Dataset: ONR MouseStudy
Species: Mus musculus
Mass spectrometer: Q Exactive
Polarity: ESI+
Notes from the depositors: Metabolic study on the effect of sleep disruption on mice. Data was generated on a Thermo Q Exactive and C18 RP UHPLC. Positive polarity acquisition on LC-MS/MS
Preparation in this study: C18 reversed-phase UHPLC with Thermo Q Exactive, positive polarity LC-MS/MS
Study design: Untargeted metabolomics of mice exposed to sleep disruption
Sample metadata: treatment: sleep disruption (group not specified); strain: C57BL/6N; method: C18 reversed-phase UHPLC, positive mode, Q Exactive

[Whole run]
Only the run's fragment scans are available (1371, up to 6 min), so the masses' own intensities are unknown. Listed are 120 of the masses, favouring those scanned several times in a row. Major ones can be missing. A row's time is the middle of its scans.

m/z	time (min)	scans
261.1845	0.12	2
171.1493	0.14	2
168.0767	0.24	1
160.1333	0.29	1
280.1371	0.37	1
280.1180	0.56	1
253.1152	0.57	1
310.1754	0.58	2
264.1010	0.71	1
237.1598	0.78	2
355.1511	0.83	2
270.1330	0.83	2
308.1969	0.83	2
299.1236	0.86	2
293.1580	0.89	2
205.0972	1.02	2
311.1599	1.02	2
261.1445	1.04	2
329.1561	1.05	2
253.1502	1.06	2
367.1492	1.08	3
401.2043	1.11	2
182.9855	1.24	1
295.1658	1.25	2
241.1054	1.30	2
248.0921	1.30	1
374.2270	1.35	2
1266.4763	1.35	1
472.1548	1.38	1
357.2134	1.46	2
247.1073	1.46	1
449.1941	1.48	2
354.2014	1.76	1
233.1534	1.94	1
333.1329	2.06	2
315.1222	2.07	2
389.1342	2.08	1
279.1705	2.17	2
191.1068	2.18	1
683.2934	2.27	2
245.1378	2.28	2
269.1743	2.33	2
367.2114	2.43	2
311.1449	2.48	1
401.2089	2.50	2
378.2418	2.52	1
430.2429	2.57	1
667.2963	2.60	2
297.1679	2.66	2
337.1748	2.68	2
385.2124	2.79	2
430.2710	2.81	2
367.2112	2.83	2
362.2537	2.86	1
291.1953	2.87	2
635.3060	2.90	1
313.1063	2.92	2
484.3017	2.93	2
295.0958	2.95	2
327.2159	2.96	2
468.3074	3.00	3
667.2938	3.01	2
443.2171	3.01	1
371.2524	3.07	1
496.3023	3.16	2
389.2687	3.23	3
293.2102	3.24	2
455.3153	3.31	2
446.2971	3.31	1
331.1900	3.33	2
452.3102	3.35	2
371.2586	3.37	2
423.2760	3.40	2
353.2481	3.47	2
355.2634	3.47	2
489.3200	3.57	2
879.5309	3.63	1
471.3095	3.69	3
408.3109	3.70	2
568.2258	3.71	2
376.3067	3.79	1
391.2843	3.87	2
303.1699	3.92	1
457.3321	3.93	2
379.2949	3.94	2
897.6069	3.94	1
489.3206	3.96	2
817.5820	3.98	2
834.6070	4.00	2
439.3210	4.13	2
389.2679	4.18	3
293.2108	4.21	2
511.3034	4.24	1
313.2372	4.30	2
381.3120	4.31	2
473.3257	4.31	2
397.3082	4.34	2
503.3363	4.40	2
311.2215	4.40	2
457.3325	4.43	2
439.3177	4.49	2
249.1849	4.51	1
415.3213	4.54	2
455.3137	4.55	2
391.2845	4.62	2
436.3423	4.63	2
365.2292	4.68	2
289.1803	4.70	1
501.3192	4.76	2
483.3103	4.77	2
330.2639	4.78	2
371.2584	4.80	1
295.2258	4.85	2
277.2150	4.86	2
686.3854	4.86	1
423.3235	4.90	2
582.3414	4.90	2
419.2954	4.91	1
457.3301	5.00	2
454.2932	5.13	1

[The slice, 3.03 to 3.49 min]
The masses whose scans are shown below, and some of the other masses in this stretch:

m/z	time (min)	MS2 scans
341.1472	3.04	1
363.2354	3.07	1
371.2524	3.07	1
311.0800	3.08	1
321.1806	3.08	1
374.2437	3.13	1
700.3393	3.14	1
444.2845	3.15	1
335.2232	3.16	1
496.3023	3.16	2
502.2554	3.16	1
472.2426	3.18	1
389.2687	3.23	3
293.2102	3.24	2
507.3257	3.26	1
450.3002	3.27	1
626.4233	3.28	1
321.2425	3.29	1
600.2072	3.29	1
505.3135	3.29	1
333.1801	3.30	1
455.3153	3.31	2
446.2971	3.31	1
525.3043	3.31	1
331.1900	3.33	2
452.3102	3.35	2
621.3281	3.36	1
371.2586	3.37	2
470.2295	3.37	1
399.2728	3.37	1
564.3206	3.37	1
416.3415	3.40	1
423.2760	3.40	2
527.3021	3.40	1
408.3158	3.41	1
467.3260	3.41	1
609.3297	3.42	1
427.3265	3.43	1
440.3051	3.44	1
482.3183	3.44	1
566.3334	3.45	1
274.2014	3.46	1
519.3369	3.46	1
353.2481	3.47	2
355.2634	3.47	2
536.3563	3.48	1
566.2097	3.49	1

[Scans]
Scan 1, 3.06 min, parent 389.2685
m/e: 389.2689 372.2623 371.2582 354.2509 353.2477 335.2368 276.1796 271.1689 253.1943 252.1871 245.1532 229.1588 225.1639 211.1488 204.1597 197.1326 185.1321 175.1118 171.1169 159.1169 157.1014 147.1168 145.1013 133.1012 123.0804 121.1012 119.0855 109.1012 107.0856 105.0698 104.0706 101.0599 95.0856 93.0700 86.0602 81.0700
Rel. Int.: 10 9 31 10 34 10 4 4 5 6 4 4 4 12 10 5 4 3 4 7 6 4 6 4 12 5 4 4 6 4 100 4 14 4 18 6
Tentative composition C24H37O4+. Much of the strong signal is not assigned to this ion.

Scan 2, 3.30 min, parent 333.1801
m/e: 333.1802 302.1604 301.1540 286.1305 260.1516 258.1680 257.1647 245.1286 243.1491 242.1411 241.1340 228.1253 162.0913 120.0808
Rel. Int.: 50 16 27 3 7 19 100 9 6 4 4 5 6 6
C18H25N2O4+; most likely C18H24N2O4 as [M+H]+. No structure assigned. (p = 0.98).
Fragment ions:
- 120.0808 = C8H10N+
- 162.0913 = C10H12NO+
- 243.1491 = C15H19N2O+
- 245.1286 = C14H17N2O2+
- 257.1647 = C16H21N2O+
- 301.1540 = C17H21N2O3+
- 333.1802 = C18H25N2O4+ precursor

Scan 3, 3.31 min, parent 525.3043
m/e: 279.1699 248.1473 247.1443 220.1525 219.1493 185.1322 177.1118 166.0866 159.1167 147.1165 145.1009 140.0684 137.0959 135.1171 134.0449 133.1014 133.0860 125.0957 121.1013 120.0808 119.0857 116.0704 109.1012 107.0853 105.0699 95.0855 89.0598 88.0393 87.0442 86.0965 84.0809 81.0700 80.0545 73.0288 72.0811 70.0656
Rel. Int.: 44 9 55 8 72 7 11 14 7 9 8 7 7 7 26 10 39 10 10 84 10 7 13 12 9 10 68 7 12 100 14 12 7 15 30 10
C29H41N4O5+; most likely C29H40N4O5 as [M+H]+. No structure assigned. (p = 0.92).
Fragment ions:
- 70.0656 = C4H8N+
- 72.0811 = C4H10N+
- 73.0288 = C3H5O2+
- 81.0700 = C6H9+
- 84.0809 = C5H10N+
- 86.0965 = C5H12N+
- 87.0442 = C4H7O2+
- 88.0393 = C3H6NO2+
- 95.0855 = C7H11+
- 105.0699 = C8H9+
- 107.0853 = C8H11+
- 109.1012 = C8H13+
- 116.0704 = C5H10NO2+
- 119.0857 = C9H11+
- 120.0808 = C8H10N+
- 125.0957 = C8H13O+
- 134.0449 = C4H8NO4+
- 135.1171 = C10H15+
- 137.0959 = C9H13O+
- 145.1009 = C11H13+
- 147.1165 = C11H15+
- 159.1167 = C12H15+
- 166.0866 = C9H12NO2+
- 185.1322 = C14H17+
- 219.1493 = C13H19N2O+
- 247.1443 = C14H19N2O2+
- 279.1699 = C15H23N2O3+

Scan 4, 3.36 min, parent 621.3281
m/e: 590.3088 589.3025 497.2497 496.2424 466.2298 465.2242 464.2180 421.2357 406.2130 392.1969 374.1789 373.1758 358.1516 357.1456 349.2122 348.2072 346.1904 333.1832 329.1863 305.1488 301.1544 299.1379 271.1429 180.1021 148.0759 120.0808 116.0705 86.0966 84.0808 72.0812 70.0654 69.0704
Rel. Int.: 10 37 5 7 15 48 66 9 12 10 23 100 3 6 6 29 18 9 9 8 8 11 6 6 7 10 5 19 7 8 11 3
Tentative composition C34H45N4O7+. (p = 0.74).
Fragment ions:
- 70.0654 = C4H8N+
- 72.0812 = C4H10N+
- 84.0808 = C5H10N+
- 86.0966 = C5H12N+
- 116.0705 = C5H10NO2+
- 120.0808 = C8H10N+
- 148.0759 = C9H10NO+
- 180.1021 = C10H14NO2+
- 271.1429 = C16H19N2O2+
- 299.1379 = C17H19N2O3+
- 301.1544 = C17H21N2O3+
- 305.1488 = C16H21N2O4+
- 329.1863 = C19H25N2O3+
- 346.1904 = C22H24N3O+
- 348.2072 = C22H26N3O+
- 357.1456 = C19H21N2O5+
- 373.1758 = C20H25N2O5+
- 392.1969 = C23H26N3O3+
- 406.2130 = C24H28N3O3+
- 464.2180 = C26H30N3O5+
- 465.2242 = C26H31N3O5+•
- 496.2424 = C27H34N3O6+
- 589.3025 = C33H41N4O6+

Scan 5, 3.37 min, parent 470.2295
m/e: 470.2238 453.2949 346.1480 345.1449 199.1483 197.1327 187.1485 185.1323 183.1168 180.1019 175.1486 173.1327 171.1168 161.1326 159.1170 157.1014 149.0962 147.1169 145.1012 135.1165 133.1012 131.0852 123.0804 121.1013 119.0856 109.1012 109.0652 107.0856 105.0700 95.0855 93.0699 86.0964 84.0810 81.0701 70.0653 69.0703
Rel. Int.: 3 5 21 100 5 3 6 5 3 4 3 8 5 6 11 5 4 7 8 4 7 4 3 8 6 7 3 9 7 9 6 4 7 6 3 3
By mass alone: 173.1327 C13H17+, 161.1326 C12H17+, 159.1170 C12H15+, 147.1169 C11H15+, 145.1012 C11H13+, 119.0856 C9H11+, 109.1012 C8H13+, 107.0856 C8H11+, 105.0700 C8H9+, 95.0855 C7H11+, 93.0699 C7H9+, 84.0810 C5H10N+, 81.0701 C6H9+. Formula: undetermined. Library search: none.

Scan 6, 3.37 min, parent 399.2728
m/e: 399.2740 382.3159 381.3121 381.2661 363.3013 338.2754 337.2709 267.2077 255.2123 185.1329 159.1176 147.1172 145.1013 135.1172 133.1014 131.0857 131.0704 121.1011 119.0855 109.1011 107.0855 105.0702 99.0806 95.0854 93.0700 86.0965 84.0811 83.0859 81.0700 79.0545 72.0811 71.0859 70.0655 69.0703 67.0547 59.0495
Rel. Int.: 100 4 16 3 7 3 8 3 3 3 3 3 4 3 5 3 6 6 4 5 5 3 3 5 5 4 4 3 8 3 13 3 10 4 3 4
By mass alone: 159.1176 C12H15+, 147.1172 C11H15+, 145.1013 C11H13+, 135.1172 C10H15+, 131.0857 C10H11+, 119.0855 C9H11+, 109.1011 C8H13+, 107.0855 C8H11+, 105.0702 C8H9+, 99.0806 C6H11O+, 95.0854 C7H11+, 93.0700 C7H9+, 86.0965 C5H12N+, 84.0811 C5H10N+, 83.0859 C6H11+, 81.0700 C6H9+, 79.0545 C6H7+, 72.0811 C4H10N+, 71.0859 C5H11+, 70.0655 C4H8N+, 69.0703 C5H9+, 67.0547 C5H7+, 59.0495 C3H7O+. Commonly read as 86.0965 (leucine or isoleucine immonium), 84.0811 (lysine or pipecolate immonium), 70.0655 (proline immonium), though other structures fit. Formula: undetermined. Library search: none.

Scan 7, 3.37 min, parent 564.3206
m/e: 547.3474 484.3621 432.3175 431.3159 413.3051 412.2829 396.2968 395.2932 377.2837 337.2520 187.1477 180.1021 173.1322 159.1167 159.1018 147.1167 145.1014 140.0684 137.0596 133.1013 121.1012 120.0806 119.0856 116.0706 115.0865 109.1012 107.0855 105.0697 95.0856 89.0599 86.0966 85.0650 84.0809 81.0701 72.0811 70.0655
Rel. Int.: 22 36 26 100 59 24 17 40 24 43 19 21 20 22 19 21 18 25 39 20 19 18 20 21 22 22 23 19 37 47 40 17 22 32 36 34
Tentative composition C27H50NO9S+. (p = 0.55). Class: Steroids and steroid derivatives.
Fragment ions:
- 70.0655 = C4H8N+
- 72.0811 = C4H10N+
- 81.0701 = C6H9+
- 84.0809 = C5H10N+
- 85.0650 = C5H9O+
- 86.0966 = C5H12N+
- 89.0599 = C4H9O2+
- 95.0856 = C7H11+
- 105.0697 = C8H9+
- 107.0855 = C8H11+
- 109.1012 = C8H13+
- 116.0706 = C5H10NO2+
- 119.0856 = C9H11+
- 120.0806 = C8H10N+
- 137.0596 = C8H9O2+
- 145.1014 = C11H13+
- 147.1167 = C11H15+
- 159.1018 = C8H15O3+
- 159.1167 = C12H15+
- 173.1322 = C13H17+
- 180.1021 = C10H14NO2+
- 187.1477 = C14H19+
- 337.2520 = C24H33O+
- 412.2829 = C26H38NO3+
- 484.3621 = C27H50NO6+

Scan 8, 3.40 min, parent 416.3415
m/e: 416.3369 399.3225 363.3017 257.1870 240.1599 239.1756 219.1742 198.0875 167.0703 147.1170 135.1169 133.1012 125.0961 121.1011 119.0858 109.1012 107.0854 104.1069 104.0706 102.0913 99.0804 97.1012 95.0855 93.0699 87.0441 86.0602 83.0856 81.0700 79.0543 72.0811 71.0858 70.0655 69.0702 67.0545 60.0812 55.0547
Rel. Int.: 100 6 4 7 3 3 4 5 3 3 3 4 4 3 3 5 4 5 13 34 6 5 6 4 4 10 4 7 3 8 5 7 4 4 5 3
By mass alone: 147.1170 C11H15+, 135.1169 C10H15+, 119.0858 C9H11+, 109.1012 C8H13+, 107.0854 C8H11+, 104.1069 C5H14NO+, 104.0706 C4H10NO2+, 97.1012 C7H13+, 95.0855 C7H11+, 93.0699 C7H9+, 87.0441 C4H7O2+, 86.0602 C4H8NO+, 83.0856 C6H11+, 81.0700 C6H9+, 79.0543 C6H7+, 72.0811 C4H10N+, 71.0858 C5H11+, 70.0655 C4H8N+, 69.0702 C5H9+, 67.0545 C5H7+, 60.0812 C3H10N+, 55.0547 C4H7+. Commonly read as 70.0655 (proline immonium), though other structures fit. Formula: undetermined. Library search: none.

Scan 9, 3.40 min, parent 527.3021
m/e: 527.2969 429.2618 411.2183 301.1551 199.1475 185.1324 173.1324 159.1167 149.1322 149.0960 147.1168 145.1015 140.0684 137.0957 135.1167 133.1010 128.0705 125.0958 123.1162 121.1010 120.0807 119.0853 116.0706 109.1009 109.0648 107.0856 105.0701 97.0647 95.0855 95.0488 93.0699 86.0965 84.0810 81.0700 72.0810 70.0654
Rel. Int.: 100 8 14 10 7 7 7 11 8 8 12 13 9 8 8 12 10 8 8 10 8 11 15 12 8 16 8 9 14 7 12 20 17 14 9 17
By mass alone: 173.1324 C13H17+, 159.1167 C12H15+, 149.1322 C11H17+, 147.1168 C11H15+, 145.1015 C11H13+, 135.1167 C10H15+, 123.1162 C9H15+, 120.0807 C8H10N+, 119.0853 C9H11+, 116.0706 C5H10NO2+, 109.1009 C8H13+, 107.0856 C8H11+, 105.0701 C8H9+, 95.0855 C7H11+, 93.0699 C7H9+, 86.0965 C5H12N+, 84.0810 C5H10N+, 81.0700 C6H9+, 72.0810 C4H10N+, 70.0654 C4H8N+. Commonly read as 120.0807 (phenylalanine immonium), 86.0965 (leucine or isoleucine immonium), 84.0810 (lysine or pipecolate immonium), though other structures fit. Formula: undetermined. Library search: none.

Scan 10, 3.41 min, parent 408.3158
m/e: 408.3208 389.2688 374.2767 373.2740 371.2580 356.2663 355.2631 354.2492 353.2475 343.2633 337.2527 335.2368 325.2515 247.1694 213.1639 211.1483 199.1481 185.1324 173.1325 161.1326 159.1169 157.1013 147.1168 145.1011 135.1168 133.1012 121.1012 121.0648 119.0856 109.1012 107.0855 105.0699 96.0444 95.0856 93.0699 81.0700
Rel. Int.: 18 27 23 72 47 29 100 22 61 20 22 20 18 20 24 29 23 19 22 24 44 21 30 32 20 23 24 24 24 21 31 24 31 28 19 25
By mass alone: 173.1325 C13H17+, 161.1326 C12H17+, 159.1169 C12H15+, 157.1013 C12H13+, 147.1168 C11H15+, 145.1011 C11H13+, 135.1168 C10H15+, 119.0856 C9H11+, 109.1012 C8H13+, 107.0855 C8H11+, 105.0699 C8H9+, 95.0856 C7H11+, 93.0699 C7H9+, 81.0700 C6H9+. Formula: undetermined. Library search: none.

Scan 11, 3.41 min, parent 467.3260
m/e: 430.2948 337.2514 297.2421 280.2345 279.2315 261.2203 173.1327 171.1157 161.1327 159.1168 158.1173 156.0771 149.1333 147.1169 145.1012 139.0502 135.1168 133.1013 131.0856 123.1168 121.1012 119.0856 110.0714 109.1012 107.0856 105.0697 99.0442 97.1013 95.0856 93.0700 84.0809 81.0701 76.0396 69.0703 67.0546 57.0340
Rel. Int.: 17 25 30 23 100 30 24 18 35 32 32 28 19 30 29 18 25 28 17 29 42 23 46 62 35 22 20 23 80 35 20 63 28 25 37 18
By mass alone: 173.1327 C13H17+, 161.1327 C12H17+, 159.1168 C12H15+, 149.1333 C11H17+, 147.1169 C11H15+, 145.1012 C11H13+, 139.0502 C6H7N2O2+, 135.1168 C10H15+, 131.0856 C10H11+, 123.1168 C9H15+, 119.0856 C9H11+, 109.1012 C8H13+, 107.0856 C8H11+, 105.0697 C8H9+, 99.0442 C5H7O2+, 97.1013 C7H13+, 95.0856 C7H11+, 93.0700 C7H9+, 84.0809 C5H10N+, 81.0701 C6H9+, 76.0396 C2H6NO2+, 69.0703 C5H9+, 67.0546 C5H7+, 57.0340 C3H5O+. Commonly read as 84.0809 (lysine or pipecolate immonium), though other structures fit. Formula candidates: C29H43N2O3+ 0.43. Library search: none.

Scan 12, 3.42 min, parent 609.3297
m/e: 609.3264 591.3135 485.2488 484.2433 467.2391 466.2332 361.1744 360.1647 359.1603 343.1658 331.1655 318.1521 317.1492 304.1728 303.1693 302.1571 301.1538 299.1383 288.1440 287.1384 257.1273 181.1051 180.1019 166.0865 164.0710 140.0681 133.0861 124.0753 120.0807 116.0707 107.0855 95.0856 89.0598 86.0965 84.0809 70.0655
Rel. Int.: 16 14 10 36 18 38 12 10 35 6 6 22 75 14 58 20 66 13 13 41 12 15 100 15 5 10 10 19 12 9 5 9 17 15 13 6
C33H45N4O7+; most likely C33H44N4O7 as [M+H]+. No structure assigned. (p = 0.81).
Structure candidates for C33H44N4O7 [M+H]+, most likely first:
- CCC1=C(C)C(Cc2[nH]c(Cc3[nH]c(CC4NC(=O)C(C)=C4CCO)c(C)c3CCC(=O)O)c(CCC(=O)O)c2C)NC1=O 10%
- none of these 90%
Fragment ions:
- 70.0655 = C4H8N+
- 84.0809 = C5H10N+
- 86.0965 = C5H12N+
- 95.0856 = C7H11+
- 107.0855 = C8H11+
- 116.0707 = C5H10NO2+
- 120.0807 = C8H10N+
- 124.0753 = C7H10NO+
- 164.0710 = C9H10NO2+
- 166.0865 = C9H12NO2+
- 180.1019 = C10H14NO2+
- 257.1273 = C15H17N2O2+
- 287.1384 = C16H19N2O3+
- 299.1383 = C17H19N2O3+
- 301.1538 = C17H21N2O3+
- 303.1693 = C17H23N2O3+
- 317.1492 = C17H21N2O4+
- 331.1655 = C18H23N2O4+
- 343.1658 = C19H23N2O4+
- 359.1603 = C19H23N2O5+
- 361.1744 = C19H25N2O5+
- 466.2332 = C26H32N3O5+
- 484.2433 = C26H34N3O6+
- 609.3264 = C33H45N4O7+ precursor

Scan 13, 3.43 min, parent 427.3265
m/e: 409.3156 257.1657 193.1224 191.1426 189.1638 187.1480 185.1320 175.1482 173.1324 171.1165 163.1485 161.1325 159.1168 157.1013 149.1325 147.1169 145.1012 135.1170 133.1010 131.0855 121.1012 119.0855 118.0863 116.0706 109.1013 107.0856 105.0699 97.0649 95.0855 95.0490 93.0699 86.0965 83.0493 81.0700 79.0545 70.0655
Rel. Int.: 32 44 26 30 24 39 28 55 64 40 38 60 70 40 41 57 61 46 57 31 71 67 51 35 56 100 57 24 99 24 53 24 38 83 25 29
Neutral losses: H2O to 409.3156. Formula candidates: C22H43N4O4+ 0.66. If right, neutral C22H42N4O4, [M+H]+. Under C22H43N4O4+: peaks explained: 409.3156 C22H41N4O3+, 193.1224 C12H17O2+, 191.1426 C13H19O+, 189.1638 C14H21+, 187.1480 C14H19+, 185.1320 C14H17+, 175.1482 C13H19+, 173.1324 C13H17+, 171.1165 C13H15+, 163.1485 C12H19+, 161.1325 C12H17+, 159.1168 C12H15+, 157.1013 C12H13+, 149.1325 C11H17+, 147.1169 C11H15+, 145.1012 C11H13+, 135.1170 C10H15+, 131.0855 C10H11+, 119.0855 C9H11+, 118.0863 C5H12NO2+, 116.0706 C5H10NO2+, 109.1013 C8H13+, 107.0856 C8H11+, 105.0699 C8H9+, 97.0649 C6H9O+, 95.0855 C7H11+, 95.0490 C6H7O+, 93.0699 C7H9+, 86.0965 C5H12N+, 83.0493 C5H7O+, 81.0700 C6H9+, 79.0545 C6H7+, 70.0655 C4H8N+. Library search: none.

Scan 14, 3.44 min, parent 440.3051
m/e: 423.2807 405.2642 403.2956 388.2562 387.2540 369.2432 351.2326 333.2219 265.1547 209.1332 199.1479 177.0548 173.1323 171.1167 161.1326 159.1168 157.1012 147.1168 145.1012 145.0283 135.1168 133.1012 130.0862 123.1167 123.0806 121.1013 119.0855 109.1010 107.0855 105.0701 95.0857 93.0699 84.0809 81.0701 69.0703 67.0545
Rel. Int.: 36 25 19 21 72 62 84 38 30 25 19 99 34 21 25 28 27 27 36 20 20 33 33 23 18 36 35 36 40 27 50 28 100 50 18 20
Neutral losses: NH3 to 423.2807. By mass alone: 173.1323 C13H17+, 171.1167 C13H15+, 161.1326 C12H17+, 159.1168 C12H15+, 157.1012 C12H13+, 147.1168 C11H15+, 145.1012 C11H13+, 135.1168 C10H15+, 123.1167 C9H15+, 123.0806 C8H11O+, 119.0855 C9H11+, 109.1010 C8H13+, 107.0855 C8H11+, 105.0701 C8H9+, 95.0857 C7H11+, 93.0699 C7H9+, 84.0809 C5H10N+, 81.0701 C6H9+, 69.0703 C5H9+, 67.0545 C5H7+. Commonly read as 84.0809 (lysine or pipecolate immonium), though other structures fit. Formula: undetermined. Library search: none.

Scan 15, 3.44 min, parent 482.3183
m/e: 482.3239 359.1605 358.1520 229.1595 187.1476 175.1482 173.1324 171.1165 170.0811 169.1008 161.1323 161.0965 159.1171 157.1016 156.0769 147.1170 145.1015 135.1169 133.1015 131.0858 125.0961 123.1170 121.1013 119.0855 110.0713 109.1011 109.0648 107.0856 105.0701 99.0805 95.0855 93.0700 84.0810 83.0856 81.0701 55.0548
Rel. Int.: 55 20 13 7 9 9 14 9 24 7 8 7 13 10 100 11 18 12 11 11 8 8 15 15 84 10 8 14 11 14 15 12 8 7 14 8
By mass alone: 173.1324 C13H17+, 171.1165 C13H15+, 169.1008 C13H13+, 161.1323 C12H17+, 159.1171 C12H15+, 157.1016 C12H13+, 147.1170 C11H15+, 145.1015 C11H13+, 135.1169 C10H15+, 131.0858 C10H11+, 123.1170 C9H15+, 119.0855 C9H11+, 109.1011 C8H13+, 107.0856 C8H11+, 105.0701 C8H9+, 95.0855 C7H11+, 93.0700 C7H9+, 84.0810 C5H10N+, 83.0856 C6H11+, 81.0701 C6H9+, 55.0548 C4H7+. Formula: undetermined. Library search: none.

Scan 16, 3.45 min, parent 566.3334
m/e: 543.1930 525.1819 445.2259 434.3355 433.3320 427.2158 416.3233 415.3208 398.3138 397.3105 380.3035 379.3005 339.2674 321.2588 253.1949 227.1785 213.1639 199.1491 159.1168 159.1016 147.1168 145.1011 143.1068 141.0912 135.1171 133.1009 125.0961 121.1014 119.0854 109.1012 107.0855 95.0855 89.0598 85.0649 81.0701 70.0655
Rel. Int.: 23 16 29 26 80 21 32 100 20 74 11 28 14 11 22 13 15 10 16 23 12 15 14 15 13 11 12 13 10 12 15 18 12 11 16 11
Tentative composition C27H52NO9S+.

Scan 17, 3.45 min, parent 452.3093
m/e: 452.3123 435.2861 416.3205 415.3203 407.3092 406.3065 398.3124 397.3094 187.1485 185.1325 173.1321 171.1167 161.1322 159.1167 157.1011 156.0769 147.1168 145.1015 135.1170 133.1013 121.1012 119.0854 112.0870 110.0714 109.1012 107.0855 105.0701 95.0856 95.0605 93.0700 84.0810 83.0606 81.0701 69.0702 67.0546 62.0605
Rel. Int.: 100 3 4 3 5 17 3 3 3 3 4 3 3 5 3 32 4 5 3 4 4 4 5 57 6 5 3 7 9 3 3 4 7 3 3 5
Tentative composition C24H42N3O5+. A better scan would help confirm this. (p = 0.70).
Structure candidates for C24H41N3O5 [M+H]+, most likely first:
- O=C(O)CCCCCCCCCCCCCCCCC(=O)NC(Cc1cnc[nH]1)C(=O)O (in silico) 8%
- O=C(CCCCCCCC1OC1CCCCCCCCO)NC(Cc1cnc[nH]1)C(=O)O (in silico) 5%
- none of these 87%
Fragment ions:
- 62.0605 = C2H8NO+
- 67.0546 = C5H7+
- 69.0702 = C5H9+
- 81.0701 = C6H9+
- 83.0606 = C4H7N2+
- 84.0810 = C5H10N+
- 93.0700 = C7H9+
- 95.0605 = C5H7N2+
- 95.0856 = C7H11+
- 105.0701 = C8H9+
- 107.0855 = C8H11+
- 109.1012 = C8H13+
- 110.0714 = C5H8N3+
- 112.0870 = C5H10N3+
- 119.0854 = C9H11+
- 135.1170 = C10H15+
- 145.1015 = C11H13+
- 147.1168 = C11H15+
- 156.0769 = C6H10N3O2+
- 157.1011 = C12H13+
- 159.1167 = C12H15+
- 161.1322 = C12H17+
- 171.1167 = C13H15+
- 173.1321 = C13H17+
- 185.1325 = C14H17+
- 187.1485 = C14H19+
- 406.3065 = C23H40N3O3+
- 435.2861 = C24H39N2O5+
- 452.3123 = C24H42N3O5+ precursor

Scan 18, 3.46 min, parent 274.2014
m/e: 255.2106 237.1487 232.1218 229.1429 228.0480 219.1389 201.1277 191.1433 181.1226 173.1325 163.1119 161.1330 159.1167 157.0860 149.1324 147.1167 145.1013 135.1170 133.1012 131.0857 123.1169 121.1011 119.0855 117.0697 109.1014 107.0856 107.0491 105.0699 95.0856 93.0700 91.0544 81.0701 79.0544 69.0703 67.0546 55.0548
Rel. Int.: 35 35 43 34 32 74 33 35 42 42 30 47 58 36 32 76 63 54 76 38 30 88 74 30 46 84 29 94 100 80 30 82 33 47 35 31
C14H28NO4+; most likely C14H24O4 as [M+NH4]+. No structure assigned. (p = 0.77).
Fragment ions:
- 55.0548 = C4H7+
- 67.0546 = C5H7+
- 69.0703 = C5H9+
- 79.0544 = C6H7+
- 81.0701 = C6H9+
- 91.0544 = C7H7+
- 93.0700 = C7H9+
- 95.0856 = C7H11+
- 105.0699 = C8H9+
- 107.0491 = C7H7O+
- 107.0856 = C8H11+
- 109.1014 = C8H13+
- 117.0697 = C9H9+
- 119.0855 = C9H11+
- 123.1169 = C9H15+
- 131.0857 = C10H11+
- 135.1170 = C10H15+
- 145.1013 = C11H13+
- 147.1167 = C11H15+
- 149.1324 = C11H17+
- 157.0860 = C8H13O3+
- 159.1167 = C12H15+
- 161.1330 = C12H17+
- 163.1119 = C11H15O+
- 173.1325 = C13H17+
- 181.1226 = C11H17O2+
- 191.1433 = C13H19O+
- 229.1429 = C12H21O4+

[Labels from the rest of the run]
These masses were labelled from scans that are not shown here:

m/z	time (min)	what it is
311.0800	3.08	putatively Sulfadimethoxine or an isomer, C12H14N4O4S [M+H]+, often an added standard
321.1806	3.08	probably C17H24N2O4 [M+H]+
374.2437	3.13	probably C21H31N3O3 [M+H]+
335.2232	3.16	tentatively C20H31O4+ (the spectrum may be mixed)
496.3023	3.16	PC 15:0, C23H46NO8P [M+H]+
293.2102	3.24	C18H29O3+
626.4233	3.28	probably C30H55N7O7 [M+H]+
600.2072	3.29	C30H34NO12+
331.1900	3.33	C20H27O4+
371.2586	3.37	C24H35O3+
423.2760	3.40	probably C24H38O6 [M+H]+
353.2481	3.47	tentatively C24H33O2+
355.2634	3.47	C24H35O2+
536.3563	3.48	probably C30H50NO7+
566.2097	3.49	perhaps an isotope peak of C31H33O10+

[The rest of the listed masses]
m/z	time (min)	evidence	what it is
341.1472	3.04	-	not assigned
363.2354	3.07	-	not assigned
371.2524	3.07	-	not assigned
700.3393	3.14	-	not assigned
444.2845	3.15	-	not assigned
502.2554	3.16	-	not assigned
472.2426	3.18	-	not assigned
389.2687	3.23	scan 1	tentatively C24H37O4+ (the spectrum may be mixed)
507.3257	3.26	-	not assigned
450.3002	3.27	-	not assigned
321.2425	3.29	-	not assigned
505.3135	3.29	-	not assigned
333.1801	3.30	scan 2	probably C18H24N2O4 [M+H]+
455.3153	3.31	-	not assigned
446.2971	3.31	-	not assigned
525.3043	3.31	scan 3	probably C29H40N4O5 [M+H]+
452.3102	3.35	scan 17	tentatively C24H42N3O5+
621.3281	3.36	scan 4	tentatively C34H45N4O7+
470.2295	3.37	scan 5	not assigned
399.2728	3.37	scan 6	not assigned
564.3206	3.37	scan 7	tentatively C27H50NO9S+
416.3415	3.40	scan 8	not assigned
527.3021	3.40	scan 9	not assigned
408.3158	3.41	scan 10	not assigned
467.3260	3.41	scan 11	not assigned
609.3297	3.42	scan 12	probably C33H44N4O7 [M+H]+
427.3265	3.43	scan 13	not assigned
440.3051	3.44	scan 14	not assigned
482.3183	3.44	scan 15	not assigned
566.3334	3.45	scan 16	tentatively C27H52NO9S+
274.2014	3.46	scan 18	probably C14H24O4 [M+NH4]+
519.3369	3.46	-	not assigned